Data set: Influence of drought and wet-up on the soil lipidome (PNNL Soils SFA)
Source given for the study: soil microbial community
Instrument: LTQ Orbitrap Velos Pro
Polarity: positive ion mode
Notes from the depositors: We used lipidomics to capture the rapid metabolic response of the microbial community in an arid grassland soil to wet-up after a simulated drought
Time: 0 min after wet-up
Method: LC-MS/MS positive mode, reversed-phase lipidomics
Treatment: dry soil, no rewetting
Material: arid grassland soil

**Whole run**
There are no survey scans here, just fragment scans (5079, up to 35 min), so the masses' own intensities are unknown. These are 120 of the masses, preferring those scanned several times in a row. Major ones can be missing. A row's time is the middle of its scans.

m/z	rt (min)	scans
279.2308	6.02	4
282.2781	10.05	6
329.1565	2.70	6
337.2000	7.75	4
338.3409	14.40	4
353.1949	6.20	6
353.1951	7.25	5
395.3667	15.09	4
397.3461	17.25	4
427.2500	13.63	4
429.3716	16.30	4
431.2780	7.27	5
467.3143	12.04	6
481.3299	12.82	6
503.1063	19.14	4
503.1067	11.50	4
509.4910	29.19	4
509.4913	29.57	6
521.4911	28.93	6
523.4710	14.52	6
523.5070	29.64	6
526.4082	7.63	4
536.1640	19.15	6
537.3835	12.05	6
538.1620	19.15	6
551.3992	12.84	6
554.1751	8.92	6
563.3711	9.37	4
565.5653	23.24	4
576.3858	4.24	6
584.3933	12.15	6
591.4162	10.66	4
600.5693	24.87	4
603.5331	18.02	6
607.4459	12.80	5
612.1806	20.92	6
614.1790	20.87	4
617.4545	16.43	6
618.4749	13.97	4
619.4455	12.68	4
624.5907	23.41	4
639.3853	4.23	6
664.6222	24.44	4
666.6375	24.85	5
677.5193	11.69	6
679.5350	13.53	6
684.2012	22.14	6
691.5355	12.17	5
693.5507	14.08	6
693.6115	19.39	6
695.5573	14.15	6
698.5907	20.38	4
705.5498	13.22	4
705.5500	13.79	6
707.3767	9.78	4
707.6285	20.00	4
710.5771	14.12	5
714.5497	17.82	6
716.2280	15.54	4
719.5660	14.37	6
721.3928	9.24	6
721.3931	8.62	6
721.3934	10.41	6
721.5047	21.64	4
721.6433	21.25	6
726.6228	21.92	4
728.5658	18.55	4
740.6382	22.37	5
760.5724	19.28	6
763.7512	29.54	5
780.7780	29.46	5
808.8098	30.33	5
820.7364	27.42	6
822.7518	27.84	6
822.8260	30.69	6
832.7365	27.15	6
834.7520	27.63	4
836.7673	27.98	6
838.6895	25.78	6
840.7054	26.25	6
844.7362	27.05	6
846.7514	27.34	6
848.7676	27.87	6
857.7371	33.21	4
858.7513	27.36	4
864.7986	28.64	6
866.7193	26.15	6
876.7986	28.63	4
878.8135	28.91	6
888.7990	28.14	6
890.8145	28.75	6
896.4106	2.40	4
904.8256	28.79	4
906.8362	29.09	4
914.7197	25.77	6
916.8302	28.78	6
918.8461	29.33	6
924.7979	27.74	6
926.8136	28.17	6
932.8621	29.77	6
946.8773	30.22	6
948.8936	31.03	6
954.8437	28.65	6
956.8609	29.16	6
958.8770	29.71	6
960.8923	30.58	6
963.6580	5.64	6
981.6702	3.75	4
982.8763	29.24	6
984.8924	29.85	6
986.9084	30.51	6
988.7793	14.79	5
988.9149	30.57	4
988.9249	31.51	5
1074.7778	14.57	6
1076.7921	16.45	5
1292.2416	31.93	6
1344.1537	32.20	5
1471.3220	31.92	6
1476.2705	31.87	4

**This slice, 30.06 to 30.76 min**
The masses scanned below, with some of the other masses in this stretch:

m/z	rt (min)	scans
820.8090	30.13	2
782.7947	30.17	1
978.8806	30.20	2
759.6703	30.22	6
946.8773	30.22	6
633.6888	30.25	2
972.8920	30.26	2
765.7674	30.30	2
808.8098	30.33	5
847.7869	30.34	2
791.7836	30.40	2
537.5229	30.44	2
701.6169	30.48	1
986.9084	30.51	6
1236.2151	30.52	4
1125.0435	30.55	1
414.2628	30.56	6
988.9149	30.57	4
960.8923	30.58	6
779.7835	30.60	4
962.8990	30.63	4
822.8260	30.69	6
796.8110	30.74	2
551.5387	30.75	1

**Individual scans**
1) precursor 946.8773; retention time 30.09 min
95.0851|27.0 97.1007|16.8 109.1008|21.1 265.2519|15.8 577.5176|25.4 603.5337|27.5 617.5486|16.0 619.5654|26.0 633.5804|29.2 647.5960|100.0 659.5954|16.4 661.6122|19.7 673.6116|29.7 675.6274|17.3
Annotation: [M+NH4]+ of TG 57:2, C60H112O6 (rule-based lipid annotation).
Peak formulas, by exact mass: 95.0851 C7H11+ | 97.1007 C7H13+ | 109.1008 C8H13+ | 265.2519 C18H33O+ | 577.5176 C37H69O4+ | 603.5337 C39H71O4+ | 617.5486 C40H73O4+ | 619.5654 C40H75O4+ | 633.5804 C41H77O4+ | 647.5960 C42H79O4+ | 659.5954 C43H79O4+ | 661.6122 C43H81O4+ | 673.6116 C44H81O4+ | 675.6274 C44H83O4+

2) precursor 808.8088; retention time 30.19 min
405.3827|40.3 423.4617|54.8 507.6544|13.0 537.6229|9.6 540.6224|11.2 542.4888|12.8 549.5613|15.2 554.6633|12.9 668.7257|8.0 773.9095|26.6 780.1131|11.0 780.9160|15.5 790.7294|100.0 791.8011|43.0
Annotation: Best ion formula, uncertain: C52H106NO4+. This scan alone may not settle the call.

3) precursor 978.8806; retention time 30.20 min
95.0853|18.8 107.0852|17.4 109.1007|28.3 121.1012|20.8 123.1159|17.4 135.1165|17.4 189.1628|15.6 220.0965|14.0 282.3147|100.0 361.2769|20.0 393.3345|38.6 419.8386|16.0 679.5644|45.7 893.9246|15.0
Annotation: Low-mass fragments fit 135.1165 C10H15+, 121.1012 C9H13+, 109.1007 C8H13+, 107.0852 C8H11+, 95.0853 C7H11+.

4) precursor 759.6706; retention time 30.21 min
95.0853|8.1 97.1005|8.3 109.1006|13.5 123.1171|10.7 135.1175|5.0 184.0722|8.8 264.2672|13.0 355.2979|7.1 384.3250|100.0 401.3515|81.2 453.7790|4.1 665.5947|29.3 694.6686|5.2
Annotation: Low-mass fragments fit 123.1171 C9H15+, 109.1006 C8H13+, 97.1005 C7H13+, 95.0853 C7H11+. Ranked ion formulas (unconfirmed): C44H92N2O5P+, score 0.17.

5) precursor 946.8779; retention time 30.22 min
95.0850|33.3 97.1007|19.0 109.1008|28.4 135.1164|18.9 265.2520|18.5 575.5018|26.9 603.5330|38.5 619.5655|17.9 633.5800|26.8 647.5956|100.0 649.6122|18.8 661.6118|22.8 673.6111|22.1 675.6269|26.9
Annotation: Level 3: TG 57:2 | C60H112O6 | [M+NH4]+.
Peak formulas, by exact mass: 95.0850 C7H11+ | 97.1007 C7H13+ | 109.1008 C8H13+ | 135.1164 C10H15+ | 265.2520 C18H33O+ | 575.5018 C37H67O4+ | 603.5330 C39H71O4+ | 619.5655 C40H75O4+ | 633.5800 C41H77O4+ | 647.5956 C42H79O4+ | 649.6122 C42H81O4+ | 661.6118 C43H81O4+ | 673.6111 C44H81O4+ | 675.6269 C44H83O4+

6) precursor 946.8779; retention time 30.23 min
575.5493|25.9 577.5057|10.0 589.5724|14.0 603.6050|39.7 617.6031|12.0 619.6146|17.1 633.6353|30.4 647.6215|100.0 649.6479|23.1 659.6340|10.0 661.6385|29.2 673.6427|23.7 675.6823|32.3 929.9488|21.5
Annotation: Ion formula C60H116NO6+; adduct and structure open.

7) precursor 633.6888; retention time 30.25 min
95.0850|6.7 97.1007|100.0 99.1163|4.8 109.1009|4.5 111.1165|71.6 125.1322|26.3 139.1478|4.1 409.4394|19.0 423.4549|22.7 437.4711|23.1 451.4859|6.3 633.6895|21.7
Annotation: Ion C44H89O+, likely [M+H]+ of C44H88O; structure open. Confidence 0.86.
Peak formulas, by exact mass: 95.0850 C7H11+ | 97.1007 C7H13+ | 99.1163 C7H15+ | 109.1009 C8H13+ | 111.1165 C8H15+ | 125.1322 C9H17+ | 139.1478 C10H19+ | 409.4394 C28H57O+ | 423.4549 C29H59O+ | 437.4711 C30H61O+ (loss of C14H28) | 451.4859 C31H63O+ (loss of C13H26) | 633.6895 C44H89O+ precursor
Ranked candidates for C44H88O [M+H]+: 2-dotetracontyloxirane, CCCCCCCCCCCCCCCCCCCCCCCCCCCCCCCCCCCCCCCCCCC1CO1, p=0.04 | tetratetracontan-22-one, CCCCCCCCCCCCCCCCCCCCCCC(=O)CCCCCCCCCCCCCCCCCCCCC, p=0.04 | none of these, p=0.92

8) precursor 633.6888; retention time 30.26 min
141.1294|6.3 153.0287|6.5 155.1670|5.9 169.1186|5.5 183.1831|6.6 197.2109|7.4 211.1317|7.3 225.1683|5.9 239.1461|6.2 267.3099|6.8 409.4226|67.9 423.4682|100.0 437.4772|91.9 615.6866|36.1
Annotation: Best ion formula, uncertain: C44H89O+. This scan alone may not settle the call. Much of the strong signal is not assigned to this ion.

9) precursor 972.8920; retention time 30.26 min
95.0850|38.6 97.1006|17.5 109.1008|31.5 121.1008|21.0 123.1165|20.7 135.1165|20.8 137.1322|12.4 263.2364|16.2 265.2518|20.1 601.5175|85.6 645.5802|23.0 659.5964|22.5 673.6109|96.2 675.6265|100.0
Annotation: Level 3: TG 59:3 | C62H114O6 | [M+NH4]+.
Peak formulas, by exact mass: 95.0850 C7H11+ | 97.1006 C7H13+ | 109.1008 C8H13+ | 121.1008 C9H13+ | 123.1165 C9H15+ | 135.1165 C10H15+ | 137.1322 C10H17+ | 263.2364 C18H31O+ | 265.2518 C18H33O+ | 601.5175 C39H69O4+ | 645.5802 C42H77O4+ | 659.5964 C43H79O4+ | 673.6109 C44H81O4+ | 675.6265 C44H83O4+

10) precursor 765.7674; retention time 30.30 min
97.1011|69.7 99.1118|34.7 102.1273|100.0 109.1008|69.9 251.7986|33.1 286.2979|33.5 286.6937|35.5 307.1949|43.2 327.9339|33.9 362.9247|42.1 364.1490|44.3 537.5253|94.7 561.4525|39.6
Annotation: Best ion formula, uncertain: C50H101O4+. This scan alone may not settle the call.

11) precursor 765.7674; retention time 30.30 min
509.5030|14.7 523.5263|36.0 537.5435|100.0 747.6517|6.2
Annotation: Best ion formula, uncertain: C50H101O4+. This scan alone may not settle the call. Much of the strong signal is not assigned to this ion.

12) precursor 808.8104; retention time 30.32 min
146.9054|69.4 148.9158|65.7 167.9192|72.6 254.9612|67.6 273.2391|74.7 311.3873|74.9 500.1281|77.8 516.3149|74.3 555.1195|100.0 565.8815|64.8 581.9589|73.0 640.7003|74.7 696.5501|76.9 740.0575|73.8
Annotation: Best ion formula, uncertain: C52H106NO4+. This scan alone may not settle the call.

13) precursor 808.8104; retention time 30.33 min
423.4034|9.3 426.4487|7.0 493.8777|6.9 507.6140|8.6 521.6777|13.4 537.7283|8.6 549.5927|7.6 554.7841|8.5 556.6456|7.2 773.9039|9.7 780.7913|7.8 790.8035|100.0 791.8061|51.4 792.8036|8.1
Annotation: Best ion formula, uncertain: C52H106NO4+.

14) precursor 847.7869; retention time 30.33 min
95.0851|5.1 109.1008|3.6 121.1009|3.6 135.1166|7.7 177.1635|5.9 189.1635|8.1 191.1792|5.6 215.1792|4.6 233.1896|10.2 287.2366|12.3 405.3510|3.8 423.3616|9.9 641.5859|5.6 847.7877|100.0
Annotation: Low-mass fragments fit 135.1166 C10H15+, 121.1009 C9H13+, 109.1008 C8H13+, 95.0851 C7H11+.

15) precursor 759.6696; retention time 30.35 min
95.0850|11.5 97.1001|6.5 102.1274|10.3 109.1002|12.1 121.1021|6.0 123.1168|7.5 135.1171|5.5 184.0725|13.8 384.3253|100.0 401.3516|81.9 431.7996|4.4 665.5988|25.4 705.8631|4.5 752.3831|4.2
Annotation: Low-mass fragments fit 135.1171 C10H15+, 123.1168 C9H15+, 102.1274 C6H16N+, 95.0850 C7H11+.

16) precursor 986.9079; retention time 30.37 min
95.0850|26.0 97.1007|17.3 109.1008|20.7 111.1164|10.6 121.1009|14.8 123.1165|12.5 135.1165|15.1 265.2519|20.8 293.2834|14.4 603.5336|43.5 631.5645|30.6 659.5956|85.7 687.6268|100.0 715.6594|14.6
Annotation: Lipid: TG 60:3 (C63H116O6, [M+NH4]+).
Peak formulas, by exact mass: 95.0850 C7H11+ | 97.1007 C7H13+ | 109.1008 C8H13+ | 111.1164 C8H15+ | 121.1009 C9H13+ | 123.1165 C9H15+ | 135.1165 C10H15+ | 265.2519 C18H33O+ | 293.2834 C20H37O+ | 603.5336 C39H71O4+ | 631.5645 C41H75O4+ | 659.5956 C43H79O4+ | 687.6268 C45H83O4+ | 715.6594 C47H87O4+

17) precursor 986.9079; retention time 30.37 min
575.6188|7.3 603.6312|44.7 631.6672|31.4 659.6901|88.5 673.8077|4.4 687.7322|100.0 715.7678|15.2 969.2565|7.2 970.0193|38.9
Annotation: Ion formula C63H120NO6+; adduct and structure open. This scan alone may not settle the call.

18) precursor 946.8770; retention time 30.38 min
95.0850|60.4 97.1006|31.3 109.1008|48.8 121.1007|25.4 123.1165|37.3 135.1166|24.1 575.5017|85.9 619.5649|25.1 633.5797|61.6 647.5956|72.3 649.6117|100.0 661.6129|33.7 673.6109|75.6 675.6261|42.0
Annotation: [M+NH4]+ of TG 57:2, C60H112O6 (rule-based lipid annotation).
Peak formulas, by exact mass: 95.0850 C7H11+ | 97.1006 C7H13+ | 109.1008 C8H13+ | 121.1007 C9H13+ | 123.1165 C9H15+ | 135.1166 C10H15+ | 575.5017 C37H67O4+ | 619.5649 C40H75O4+ | 633.5797 C41H77O4+ | 647.5956 C42H79O4+ | 649.6117 C42H81O4+ | 661.6129 C43H81O4+ | 673.6109 C44H81O4+ | 675.6261 C44H83O4+

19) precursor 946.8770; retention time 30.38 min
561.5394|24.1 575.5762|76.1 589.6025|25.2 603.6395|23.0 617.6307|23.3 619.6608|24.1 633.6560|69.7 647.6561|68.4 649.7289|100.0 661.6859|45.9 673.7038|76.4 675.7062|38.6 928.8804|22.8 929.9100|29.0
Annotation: Best ion formula, uncertain: C60H116NO6+.

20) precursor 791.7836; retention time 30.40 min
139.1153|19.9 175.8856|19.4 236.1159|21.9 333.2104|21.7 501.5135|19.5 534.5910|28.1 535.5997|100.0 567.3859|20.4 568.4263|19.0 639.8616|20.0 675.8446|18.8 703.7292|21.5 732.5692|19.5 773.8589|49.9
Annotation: Best ion formula, uncertain: C52H103O4+. This ion alone may not settle the call.

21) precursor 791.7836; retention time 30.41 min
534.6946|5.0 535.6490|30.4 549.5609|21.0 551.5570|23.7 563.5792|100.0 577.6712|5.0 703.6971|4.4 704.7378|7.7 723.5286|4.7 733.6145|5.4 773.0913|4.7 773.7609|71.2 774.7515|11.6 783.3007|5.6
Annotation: Best ion formula, uncertain: C52H103O4+. This ion alone may not settle the call.

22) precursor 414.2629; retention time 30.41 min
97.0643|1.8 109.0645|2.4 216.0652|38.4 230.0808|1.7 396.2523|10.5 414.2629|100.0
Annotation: Ion C25H36NO4+, likely [M+H]+ of C25H35NO4; structure open. Confidence 0.99.
Peak formulas, by exact mass: 97.0643 C6H9O+ | 109.0645 C7H9O+ | 216.0652 C12H10NO3+ (loss of C13H26O) | 230.0808 C13H12NO3+ (loss of C12H24O) | 396.2523 C25H34NO3+ (loss of H2O) | 414.2629 C25H36NO4+ precursor
Ranked candidates for C25H35NO4 [M+H]+: CCC(C)CC(C)CCC1CCCC(c2c(O)c(-c3ccc(O)cc3)c[nH]c2=O)O1, p=0.21 | CCC(C)CC(C)CCC1CCCC(c2c(O)c(-c3ccccc3)cn(O)c2=O)O1 (in silico), p=0.04 | none of these, p=0.75

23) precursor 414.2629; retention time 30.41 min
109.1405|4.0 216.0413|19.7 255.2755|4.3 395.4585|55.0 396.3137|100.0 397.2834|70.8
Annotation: Ion formula C25H36NO4+; adduct and structure open. This scan alone may not settle the call. Much of the strong signal is not assigned to this ion.

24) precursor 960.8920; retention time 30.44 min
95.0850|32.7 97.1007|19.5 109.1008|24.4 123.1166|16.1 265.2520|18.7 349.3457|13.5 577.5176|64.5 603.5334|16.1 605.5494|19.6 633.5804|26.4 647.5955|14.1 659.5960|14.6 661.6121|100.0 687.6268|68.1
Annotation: Level 3: TG 58:2 | C61H114O6 | [M+NH4]+.
Peak formulas, by exact mass: 95.0850 C7H11+ | 97.1007 C7H13+ | 109.1008 C8H13+ | 123.1166 C9H15+ | 265.2520 C18H33O+ | 349.3457 C24H45O+ | 577.5176 C37H69O4+ | 603.5334 C39H71O4+ | 605.5494 C39H73O4+ | 633.5804 C41H77O4+ | 647.5955 C42H79O4+ | 659.5960 C43H79O4+ | 661.6121 C43H81O4+ | 687.6268 C45H83O4+

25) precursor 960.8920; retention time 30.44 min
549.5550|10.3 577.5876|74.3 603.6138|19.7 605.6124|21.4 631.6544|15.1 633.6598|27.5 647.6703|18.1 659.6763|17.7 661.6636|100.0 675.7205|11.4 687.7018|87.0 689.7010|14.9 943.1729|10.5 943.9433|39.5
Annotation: Best ion formula, uncertain: C61H118NO6+.

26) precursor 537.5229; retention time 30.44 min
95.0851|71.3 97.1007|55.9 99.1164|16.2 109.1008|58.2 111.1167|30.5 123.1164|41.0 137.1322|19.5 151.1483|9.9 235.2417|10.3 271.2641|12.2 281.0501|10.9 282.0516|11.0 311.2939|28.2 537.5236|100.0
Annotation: Ranked ion formulas (unconfirmed): C35H69O3+, score 0.84. The first would be C35H68O3 as [M+H]+. If C35H69O3+: peaks explained: 311.2939 C20H39O2+, 235.2417 C17H31+, 151.1483 C11H19+, 137.1322 C10H17+, 123.1164 C9H15+, 111.1167 C8H15+, 109.1008 C8H13+, 99.1164 C7H15+, 97.1007 C7H13+, 95.0851 C7H11+.

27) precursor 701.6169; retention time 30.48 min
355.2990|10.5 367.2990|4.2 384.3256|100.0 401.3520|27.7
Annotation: Tentatively CCCCCCC(O)CCCCCCCCCCC(=O)NCc1cccc(CNC(=O)CCCCCCCCCCC(O)CCCCCC)c1 or a related isomer (C44H80N2O4, [M+H]+). Confidence 0.53. Likely class: Fatty Acyls.
Peak formulas, by exact mass: 355.2990 C25H39O+ | 367.2990 C26H39O+ | 384.3256 C26H42NO+ | 401.3520 C26H45N2O+

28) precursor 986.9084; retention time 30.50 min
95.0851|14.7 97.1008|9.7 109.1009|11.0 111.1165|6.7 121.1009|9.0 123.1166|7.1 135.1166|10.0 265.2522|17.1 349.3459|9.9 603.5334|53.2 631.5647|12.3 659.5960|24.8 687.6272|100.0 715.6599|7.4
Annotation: [M+NH4]+ of TG 60:3, C63H116O6 (rule-based lipid annotation).
Peak formulas, by exact mass: 95.0851 C7H11+ | 97.1008 C7H13+ | 109.1009 C8H13+ | 111.1165 C8H15+ | 121.1009 C9H13+ | 123.1166 C9H15+ | 135.1166 C10H15+ | 265.2522 C18H33O+ | 349.3459 C24H45O+ | 603.5334 C39H71O4+ | 631.5647 C41H75O4+ | 659.5960 C43H79O4+ | 687.6272 C45H83O4+ | 715.6599 C47H87O4+

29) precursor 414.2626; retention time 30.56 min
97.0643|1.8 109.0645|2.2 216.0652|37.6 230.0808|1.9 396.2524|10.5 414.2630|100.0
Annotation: Ion C25H36NO4+, likely [M+H]+ of C25H35NO4; structure open. Confidence 0.99.
Peak formulas, by exact mass: 97.0643 C6H9O+ | 109.0645 C7H9O+ | 216.0652 C12H10NO3+ (loss of C13H26O) | 230.0808 C13H12NO3+ (loss of C12H24O) | 396.2524 C25H34NO3+ (loss of H2O) | 414.2630 C25H36NO4+ precursor
Ranked candidates for C25H35NO4 [M+H]+: CCC(C)CC(C)CCC1CCCC(c2c(O)c(-c3ccc(O)cc3)c[nH]c2=O)O1, p=0.21 | CCC(C)CC(C)CCC1CCCC(c2c(O)c(-c3ccccc3)cn(O)c2=O)O1 (in silico), p=0.04 | none of these, p=0.75

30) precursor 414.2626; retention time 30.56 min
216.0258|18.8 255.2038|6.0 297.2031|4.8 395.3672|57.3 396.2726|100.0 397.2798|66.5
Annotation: Ion formula C25H36NO4+; adduct and structure open. This scan alone may not settle the call. Much of the strong signal is not assigned to this ion.

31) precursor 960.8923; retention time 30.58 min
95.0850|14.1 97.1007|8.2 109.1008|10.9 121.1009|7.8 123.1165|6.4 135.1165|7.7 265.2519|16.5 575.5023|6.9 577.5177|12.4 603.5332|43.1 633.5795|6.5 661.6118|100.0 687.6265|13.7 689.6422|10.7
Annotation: Lipid: TG 58:2 (C61H114O6, [M+NH4]+).
Peak formulas, by exact mass: 95.0850 C7H11+ | 97.1007 C7H13+ | 109.1008 C8H13+ | 121.1009 C9H13+ | 123.1165 C9H15+ | 135.1165 C10H15+ | 265.2519 C18H33O+ | 575.5023 C37H67O4+ | 577.5177 C37H69O4+ | 603.5332 C39H71O4+ | 633.5795 C41H77O4+ | 661.6118 C43H81O4+ | 687.6265 C45H83O4+ | 689.6422 C45H85O4+

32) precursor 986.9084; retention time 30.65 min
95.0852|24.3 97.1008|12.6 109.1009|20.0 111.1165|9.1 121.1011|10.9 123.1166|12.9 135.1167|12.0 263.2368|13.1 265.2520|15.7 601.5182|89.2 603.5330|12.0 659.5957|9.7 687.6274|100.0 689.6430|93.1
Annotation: Level 3: TG 60:3 | C63H116O6 | [M+NH4]+.
Peak formulas, by exact mass: 95.0852 C7H11+ | 97.1008 C7H13+ | 109.1009 C8H13+ | 111.1165 C8H15+ | 121.1011 C9H13+ | 123.1166 C9H15+ | 135.1167 C10H15+ | 263.2368 C18H31O+ | 265.2520 C18H33O+ | 601.5182 C39H69O4+ | 603.5330 C39H71O4+ | 659.5957 C43H79O4+ | 687.6274 C45H83O4+ | 689.6430 C45H85O4+

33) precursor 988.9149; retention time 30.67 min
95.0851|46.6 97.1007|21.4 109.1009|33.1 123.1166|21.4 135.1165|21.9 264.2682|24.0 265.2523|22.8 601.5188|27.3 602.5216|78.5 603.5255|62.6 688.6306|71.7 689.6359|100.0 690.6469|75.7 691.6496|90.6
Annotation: Ion formula C63H120NO6+; adduct and structure open. What was isolated is the M+2 isotope of that ion.

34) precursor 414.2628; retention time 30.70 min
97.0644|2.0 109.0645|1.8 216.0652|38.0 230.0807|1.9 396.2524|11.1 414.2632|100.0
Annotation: Ion C25H36NO4+, likely [M+H]+ of C25H35NO4; structure open. Confidence 0.99.
Peak formulas, by exact mass: 97.0644 C6H9O+ | 109.0645 C7H9O+ | 216.0652 C12H10NO3+ (loss of C13H26O) | 230.0807 C13H12NO3+ (loss of C12H24O) | 396.2524 C25H34NO3+ (loss of H2O) | 414.2632 C25H36NO4+ precursor
Ranked candidates for C25H35NO4 [M+H]+: CCC(C)CC(C)CCC1CCCC(c2c(O)c(-c3ccc(O)cc3)c[nH]c2=O)O1, p=0.21 | CCC(C)CC(C)CCC1CCCC(c2c(O)c(-c3ccccc3)cn(O)c2=O)O1 (in silico), p=0.04 | none of these, p=0.75

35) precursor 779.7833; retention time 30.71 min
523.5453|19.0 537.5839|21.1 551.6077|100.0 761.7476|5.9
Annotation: Best ion formula, uncertain: C51H103O4+. This scan alone may not settle the call.

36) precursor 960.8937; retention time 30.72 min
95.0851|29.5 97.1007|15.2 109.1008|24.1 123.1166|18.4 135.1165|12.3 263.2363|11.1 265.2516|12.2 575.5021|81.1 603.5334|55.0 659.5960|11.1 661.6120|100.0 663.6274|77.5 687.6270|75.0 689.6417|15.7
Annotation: Level 3: TG 58:2 | C61H114O6 | [M+NH4]+.
Peak formulas, by exact mass: 95.0851 C7H11+ | 97.1007 C7H13+ | 109.1008 C8H13+ | 123.1166 C9H15+ | 135.1165 C10H15+ | 263.2363 C18H31O+ | 265.2516 C18H33O+ | 575.5021 C37H67O4+ | 603.5334 C39H71O4+ | 659.5960 C43H79O4+ | 661.6120 C43H81O4+ | 663.6274 C43H83O4+ | 687.6270 C45H83O4+ | 689.6417 C45H85O4+

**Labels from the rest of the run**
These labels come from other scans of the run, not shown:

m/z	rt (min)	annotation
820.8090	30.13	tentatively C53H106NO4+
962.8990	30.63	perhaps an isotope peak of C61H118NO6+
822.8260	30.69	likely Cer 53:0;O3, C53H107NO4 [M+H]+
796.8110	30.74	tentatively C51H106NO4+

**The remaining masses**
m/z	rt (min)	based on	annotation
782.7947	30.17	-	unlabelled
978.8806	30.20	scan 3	unlabelled
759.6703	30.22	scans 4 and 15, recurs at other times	unlabelled (perhaps background, or a peak's tail)
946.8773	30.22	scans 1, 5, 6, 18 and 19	TG 57:2, C60H112O6 [M+NH4]+
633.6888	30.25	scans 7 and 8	probably C44H88O [M+H]+
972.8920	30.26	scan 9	TG 59:3, C62H114O6 [M+NH4]+
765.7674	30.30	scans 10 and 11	tentatively C50H101O4+
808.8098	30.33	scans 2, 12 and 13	tentatively C52H106NO4+
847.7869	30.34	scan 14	unlabelled
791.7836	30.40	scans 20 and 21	tentatively C52H103O4+
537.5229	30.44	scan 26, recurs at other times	unlabelled (perhaps background, or a peak's tail)
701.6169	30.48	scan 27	tentatively CCCCCCC(O)CCCCCCCCCCC(=O)NCc1cccc(CNC(=O)CCCCCCCCCCC(O)CCCCCC)c1 or an isomer, C44H80N2O4 [M+H]+, usually a lab contaminant
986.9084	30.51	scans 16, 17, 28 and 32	TG 60:3, C63H116O6 [M+NH4]+
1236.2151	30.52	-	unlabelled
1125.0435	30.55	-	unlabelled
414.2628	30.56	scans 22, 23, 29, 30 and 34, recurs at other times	probably C25H35NO4 [M+H]+ (perhaps background, or a peak's tail)
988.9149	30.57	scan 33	perhaps an isotope peak of C63H120NO6+
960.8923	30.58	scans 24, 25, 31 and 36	TG 58:2, C61H114O6 [M+NH4]+
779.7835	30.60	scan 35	tentatively C51H103O4+
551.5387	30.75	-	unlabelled